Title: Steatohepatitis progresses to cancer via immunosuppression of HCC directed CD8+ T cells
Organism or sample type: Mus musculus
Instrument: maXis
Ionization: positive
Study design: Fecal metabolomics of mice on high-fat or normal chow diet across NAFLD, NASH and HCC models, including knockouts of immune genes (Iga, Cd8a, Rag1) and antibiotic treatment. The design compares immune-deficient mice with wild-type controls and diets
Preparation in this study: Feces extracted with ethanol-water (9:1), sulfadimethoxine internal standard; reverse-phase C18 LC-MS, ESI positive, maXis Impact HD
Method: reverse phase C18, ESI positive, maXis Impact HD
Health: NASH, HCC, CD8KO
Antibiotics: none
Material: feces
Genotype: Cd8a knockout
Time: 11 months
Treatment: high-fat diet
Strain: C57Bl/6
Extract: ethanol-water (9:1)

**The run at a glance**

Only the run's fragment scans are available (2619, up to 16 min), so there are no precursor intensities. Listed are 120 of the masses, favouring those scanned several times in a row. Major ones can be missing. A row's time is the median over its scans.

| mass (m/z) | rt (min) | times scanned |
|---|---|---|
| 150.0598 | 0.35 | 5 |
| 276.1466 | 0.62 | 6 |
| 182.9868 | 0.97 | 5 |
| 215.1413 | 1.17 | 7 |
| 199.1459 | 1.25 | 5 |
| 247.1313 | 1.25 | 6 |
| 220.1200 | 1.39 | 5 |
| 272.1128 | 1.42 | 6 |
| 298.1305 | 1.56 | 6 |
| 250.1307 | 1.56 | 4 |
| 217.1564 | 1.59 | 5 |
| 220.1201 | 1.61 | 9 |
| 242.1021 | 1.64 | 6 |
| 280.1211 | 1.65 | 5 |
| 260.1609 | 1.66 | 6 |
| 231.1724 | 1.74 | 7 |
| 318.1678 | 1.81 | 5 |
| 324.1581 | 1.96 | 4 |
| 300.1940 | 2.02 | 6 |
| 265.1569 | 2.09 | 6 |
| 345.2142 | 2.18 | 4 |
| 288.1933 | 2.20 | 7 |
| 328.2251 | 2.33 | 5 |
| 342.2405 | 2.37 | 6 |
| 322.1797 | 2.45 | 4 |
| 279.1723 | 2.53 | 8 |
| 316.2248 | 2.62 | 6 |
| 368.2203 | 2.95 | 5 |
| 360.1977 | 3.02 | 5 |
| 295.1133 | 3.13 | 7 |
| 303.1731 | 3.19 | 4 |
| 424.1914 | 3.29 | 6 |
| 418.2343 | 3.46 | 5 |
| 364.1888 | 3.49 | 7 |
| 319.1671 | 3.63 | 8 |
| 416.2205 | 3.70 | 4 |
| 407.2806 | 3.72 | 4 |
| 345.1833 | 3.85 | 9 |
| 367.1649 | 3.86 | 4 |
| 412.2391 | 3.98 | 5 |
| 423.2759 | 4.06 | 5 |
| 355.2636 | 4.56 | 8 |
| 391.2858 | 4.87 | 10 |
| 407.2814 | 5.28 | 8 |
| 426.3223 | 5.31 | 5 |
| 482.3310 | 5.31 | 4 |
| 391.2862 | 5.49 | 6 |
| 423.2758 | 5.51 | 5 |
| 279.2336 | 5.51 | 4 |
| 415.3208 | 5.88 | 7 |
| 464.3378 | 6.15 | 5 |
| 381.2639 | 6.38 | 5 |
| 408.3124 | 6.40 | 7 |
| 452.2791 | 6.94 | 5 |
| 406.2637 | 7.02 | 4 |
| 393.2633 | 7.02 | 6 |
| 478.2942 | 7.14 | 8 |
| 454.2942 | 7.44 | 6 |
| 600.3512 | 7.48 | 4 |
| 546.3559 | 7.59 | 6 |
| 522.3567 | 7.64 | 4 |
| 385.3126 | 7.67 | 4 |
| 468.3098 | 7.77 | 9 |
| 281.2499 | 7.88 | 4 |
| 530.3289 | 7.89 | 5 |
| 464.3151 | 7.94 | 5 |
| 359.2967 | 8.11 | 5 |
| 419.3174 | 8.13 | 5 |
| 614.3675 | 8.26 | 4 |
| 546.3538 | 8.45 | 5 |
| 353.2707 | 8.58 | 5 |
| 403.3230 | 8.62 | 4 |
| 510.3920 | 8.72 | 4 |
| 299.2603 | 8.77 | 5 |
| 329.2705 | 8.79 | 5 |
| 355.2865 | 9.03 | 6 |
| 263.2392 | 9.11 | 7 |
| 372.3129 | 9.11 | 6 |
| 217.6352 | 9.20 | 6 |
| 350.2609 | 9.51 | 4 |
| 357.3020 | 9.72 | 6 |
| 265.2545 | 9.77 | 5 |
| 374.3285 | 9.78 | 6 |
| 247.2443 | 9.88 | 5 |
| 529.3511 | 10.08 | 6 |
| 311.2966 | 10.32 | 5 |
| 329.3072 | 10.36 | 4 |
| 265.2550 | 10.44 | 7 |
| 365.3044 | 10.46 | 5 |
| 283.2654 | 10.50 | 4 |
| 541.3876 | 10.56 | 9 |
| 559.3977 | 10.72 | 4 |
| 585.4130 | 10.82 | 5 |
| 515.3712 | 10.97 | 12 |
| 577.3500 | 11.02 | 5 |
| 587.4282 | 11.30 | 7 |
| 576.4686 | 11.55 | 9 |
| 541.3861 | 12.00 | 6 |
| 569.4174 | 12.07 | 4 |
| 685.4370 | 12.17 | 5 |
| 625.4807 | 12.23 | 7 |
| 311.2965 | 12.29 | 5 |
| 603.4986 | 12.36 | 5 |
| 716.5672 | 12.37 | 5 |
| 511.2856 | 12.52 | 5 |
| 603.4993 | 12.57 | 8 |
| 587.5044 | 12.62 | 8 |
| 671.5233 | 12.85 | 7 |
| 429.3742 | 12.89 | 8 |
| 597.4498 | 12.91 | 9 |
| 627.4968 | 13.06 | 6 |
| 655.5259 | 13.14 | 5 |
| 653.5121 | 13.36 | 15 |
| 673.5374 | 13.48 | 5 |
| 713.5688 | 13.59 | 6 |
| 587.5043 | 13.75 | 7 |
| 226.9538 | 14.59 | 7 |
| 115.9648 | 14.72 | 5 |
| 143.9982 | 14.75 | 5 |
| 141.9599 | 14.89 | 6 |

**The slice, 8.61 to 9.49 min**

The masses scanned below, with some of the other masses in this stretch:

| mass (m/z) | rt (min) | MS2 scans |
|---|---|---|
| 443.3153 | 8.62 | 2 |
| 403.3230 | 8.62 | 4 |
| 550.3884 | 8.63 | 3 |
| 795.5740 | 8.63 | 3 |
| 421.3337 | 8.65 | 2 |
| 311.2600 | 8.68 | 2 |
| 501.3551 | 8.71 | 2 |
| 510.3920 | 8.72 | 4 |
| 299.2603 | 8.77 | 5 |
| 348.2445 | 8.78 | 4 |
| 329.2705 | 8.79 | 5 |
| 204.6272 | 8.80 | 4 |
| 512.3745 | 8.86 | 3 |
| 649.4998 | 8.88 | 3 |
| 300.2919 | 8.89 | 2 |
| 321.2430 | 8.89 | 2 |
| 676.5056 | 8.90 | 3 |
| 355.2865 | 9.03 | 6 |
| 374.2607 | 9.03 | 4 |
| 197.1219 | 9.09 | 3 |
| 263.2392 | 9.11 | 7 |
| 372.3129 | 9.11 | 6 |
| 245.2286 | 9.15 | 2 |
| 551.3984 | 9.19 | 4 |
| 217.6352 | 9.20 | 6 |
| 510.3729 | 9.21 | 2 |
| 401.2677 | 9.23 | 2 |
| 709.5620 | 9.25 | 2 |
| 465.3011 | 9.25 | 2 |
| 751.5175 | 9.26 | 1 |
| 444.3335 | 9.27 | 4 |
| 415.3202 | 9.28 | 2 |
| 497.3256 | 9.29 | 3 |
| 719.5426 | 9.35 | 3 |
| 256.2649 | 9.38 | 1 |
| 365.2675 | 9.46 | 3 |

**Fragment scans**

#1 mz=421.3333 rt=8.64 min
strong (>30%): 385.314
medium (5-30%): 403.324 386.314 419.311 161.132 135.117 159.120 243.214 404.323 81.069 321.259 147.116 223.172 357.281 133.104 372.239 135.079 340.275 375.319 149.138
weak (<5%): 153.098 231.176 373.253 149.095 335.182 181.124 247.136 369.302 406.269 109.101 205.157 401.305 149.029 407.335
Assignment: Peaks explained: 403.324 C26H43O3+, 385.314 C26H41O2+. Ion formula C26H45O4+; adduct and structure open. Confidence 0.97. Likely class: Steroids and steroid derivatives.

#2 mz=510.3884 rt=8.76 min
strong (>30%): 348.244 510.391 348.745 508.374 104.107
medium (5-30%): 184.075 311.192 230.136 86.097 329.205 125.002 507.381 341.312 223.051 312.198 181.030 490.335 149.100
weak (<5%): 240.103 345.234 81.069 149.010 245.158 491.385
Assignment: Fragments: 184.075 C5H15NO4P+, 104.107 C5H14NO+, 86.097 C5H12N+, 81.069 C6H9+. A weak lead: LPC O-18:0, C26H56NO6P, [M+H]+. Confidence 0.60.

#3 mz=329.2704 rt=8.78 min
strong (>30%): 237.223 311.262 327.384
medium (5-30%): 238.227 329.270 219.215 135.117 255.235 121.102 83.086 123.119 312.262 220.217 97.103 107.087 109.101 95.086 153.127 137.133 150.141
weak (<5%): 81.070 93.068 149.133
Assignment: Assigned ions: 311.262 C19H35O3+, 237.223 C16H29O+, 135.117 C10H15+. Ion formula C19H37O4+; adduct and structure open. Confidence 1.00.

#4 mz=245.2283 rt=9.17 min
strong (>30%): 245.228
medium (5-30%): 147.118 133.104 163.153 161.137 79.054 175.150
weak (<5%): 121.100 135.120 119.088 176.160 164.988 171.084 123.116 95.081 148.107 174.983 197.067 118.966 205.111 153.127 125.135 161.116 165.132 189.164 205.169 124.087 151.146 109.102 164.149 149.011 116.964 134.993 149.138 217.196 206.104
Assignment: Best ion formula, uncertain: C18H29+. This scan alone may not settle the call.

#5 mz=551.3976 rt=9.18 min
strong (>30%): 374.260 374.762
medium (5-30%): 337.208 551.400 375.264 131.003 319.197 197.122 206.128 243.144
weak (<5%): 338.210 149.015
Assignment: Best ion formula, uncertain: C31H56N2O4P+. Another ion of the same compound would help confirm this. Confidence 0.81.

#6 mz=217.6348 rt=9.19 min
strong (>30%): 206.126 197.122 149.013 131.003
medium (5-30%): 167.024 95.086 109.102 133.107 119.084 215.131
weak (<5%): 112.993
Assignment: Not annotated.

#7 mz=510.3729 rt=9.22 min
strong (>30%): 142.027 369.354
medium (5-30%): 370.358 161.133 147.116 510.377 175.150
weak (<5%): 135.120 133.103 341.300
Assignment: [M+H]+ of C29H52NO4P; probably CC(C)CCCC(C)C1CCC2C3CC=C4CC(OP(=O)(O)OCCN)CCC4(C)C3CCC12C or a near isomer. Confidence 0.75. Likely class: Steroids and steroid derivatives.
Candidates for C29H52NO4P [M+H]+, with the chance of each:
0.35 CC(C)CCCC(C)C1CCC2C3CC=C4CC(OP(=O)(O)OCCN)CCC4(C)C3CCC12C
0.65 not listed

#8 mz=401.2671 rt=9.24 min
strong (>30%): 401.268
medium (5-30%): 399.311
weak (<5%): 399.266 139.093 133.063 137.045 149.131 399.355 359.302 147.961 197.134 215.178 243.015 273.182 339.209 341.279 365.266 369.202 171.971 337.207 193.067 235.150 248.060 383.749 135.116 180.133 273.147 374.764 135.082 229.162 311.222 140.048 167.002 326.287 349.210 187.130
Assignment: Best ion formula, uncertain: C23H38NaO4+. This scan alone may not settle the call.

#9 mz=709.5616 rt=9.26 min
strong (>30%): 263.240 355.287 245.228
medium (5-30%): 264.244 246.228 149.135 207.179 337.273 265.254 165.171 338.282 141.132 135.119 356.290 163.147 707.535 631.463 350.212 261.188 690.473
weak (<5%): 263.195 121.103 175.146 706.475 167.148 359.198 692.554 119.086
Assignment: Peaks explained: 355.287 C21H39O4+, 263.240 C18H31O+. Best ion formula, uncertain: C42H77O8+. Confidence 0.85.
Candidates for C42H76O8 [M+H]+, with the chance of each:
0.10 CCCCCC=CCC=CCCCCCCCC(=O)OCC(COC(=O)CCC(OCCCCCCCC)OCCCCCCCC)OC=O
0.90 not listed

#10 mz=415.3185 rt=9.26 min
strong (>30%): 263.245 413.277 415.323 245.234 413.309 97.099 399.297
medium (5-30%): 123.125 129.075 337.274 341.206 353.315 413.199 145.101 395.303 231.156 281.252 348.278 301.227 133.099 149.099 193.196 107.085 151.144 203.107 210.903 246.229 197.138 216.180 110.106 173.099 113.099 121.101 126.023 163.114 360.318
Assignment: Best ion formula, uncertain: C27H43O3+. This scan alone may not settle the call. Much of the strong signal is not assigned to this ion.

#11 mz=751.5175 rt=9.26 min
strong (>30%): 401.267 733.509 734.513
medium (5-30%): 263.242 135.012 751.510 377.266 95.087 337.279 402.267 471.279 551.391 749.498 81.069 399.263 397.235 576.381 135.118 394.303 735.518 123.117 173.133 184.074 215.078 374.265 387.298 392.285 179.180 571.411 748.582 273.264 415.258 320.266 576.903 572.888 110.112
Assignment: Mass differences fit H2O to 733.509. Fragments with one fitting formula: 135.118 C10H15+, 95.087 C7H11+.

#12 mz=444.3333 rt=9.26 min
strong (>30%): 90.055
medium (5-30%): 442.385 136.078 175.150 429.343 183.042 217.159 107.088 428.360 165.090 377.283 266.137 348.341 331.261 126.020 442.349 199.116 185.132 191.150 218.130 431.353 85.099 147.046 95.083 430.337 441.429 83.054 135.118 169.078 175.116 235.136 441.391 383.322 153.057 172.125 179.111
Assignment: Fragments with one fitting formula: 135.118 C10H15+, 126.020 C5H4NO3+, 90.055 C3H8NO2+.

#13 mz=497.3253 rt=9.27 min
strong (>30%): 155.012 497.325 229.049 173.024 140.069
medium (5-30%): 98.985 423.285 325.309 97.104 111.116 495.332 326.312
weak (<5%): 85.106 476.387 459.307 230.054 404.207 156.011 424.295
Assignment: Fragments: 459.307 C21H48O8P+, 155.012 C3H8O5P+, 98.985 H4O4P+. Probably LPG O-18:1, C24H49O8P, as [M+H]+. Confidence 0.87.

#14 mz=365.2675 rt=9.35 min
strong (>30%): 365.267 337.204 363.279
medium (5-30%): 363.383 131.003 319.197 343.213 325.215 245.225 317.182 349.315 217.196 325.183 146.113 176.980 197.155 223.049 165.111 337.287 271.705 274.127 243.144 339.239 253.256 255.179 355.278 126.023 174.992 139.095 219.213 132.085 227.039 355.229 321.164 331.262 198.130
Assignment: Ion formula C20H38NaO4+; adduct and structure open. Another ion of the same compound would help confirm this. Much of the strong signal is not assigned to this ion.

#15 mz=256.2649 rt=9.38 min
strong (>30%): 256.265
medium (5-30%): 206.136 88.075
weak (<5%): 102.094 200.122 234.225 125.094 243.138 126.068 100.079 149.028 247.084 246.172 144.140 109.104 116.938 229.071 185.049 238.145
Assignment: Best ion formula, uncertain: C16H34NO+. This scan alone may not settle the call.

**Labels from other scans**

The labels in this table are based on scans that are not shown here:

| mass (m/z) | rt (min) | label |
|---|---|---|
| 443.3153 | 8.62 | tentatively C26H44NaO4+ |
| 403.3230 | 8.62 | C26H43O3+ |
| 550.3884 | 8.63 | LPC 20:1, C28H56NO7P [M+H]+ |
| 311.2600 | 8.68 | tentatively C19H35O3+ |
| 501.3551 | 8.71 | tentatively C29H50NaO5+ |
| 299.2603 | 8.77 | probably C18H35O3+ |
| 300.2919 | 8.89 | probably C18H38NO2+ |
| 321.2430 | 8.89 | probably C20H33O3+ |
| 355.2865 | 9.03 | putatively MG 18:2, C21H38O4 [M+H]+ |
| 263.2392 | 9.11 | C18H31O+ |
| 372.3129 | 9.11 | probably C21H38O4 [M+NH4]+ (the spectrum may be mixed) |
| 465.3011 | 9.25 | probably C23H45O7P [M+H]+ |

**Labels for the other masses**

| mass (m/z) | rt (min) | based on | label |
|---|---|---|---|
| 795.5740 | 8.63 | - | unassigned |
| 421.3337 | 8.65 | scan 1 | C26H45O4+ |
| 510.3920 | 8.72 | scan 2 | tentatively LPC O-18:0, C26H56NO6P [M+H]+ |
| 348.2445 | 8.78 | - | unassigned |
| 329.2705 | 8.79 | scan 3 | C19H37O4+ |
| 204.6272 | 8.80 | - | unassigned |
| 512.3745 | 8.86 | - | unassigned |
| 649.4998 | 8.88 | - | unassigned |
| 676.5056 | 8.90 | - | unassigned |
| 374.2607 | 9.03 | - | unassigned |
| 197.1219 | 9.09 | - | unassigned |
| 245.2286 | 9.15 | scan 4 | tentatively C18H29+ |
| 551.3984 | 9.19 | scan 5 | tentatively C31H56N2O4P+ |
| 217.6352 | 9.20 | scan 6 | unassigned |
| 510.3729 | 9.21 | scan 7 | likely CC(C)CCCC(C)C1CCC2C3CC=C4CC(OP(=O)(O)OCCN)CCC4(C)C3CCC12C or an isomer, C29H52NO4P [M+H]+ |
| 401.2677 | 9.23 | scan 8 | tentatively C23H38NaO4+ |
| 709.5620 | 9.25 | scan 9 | tentatively C42H77O8+ |
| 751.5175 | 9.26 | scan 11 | unassigned |
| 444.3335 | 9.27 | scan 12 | unassigned |
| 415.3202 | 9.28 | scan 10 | tentatively C27H43O3+ (the spectrum may be mixed) |
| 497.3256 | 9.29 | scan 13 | likely LPG O-18:1, C24H49O8P [M+H]+ |
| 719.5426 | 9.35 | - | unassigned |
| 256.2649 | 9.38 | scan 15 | tentatively C16H34NO+ |
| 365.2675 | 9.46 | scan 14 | probably C20H38NaO4+ (the spectrum may be mixed) |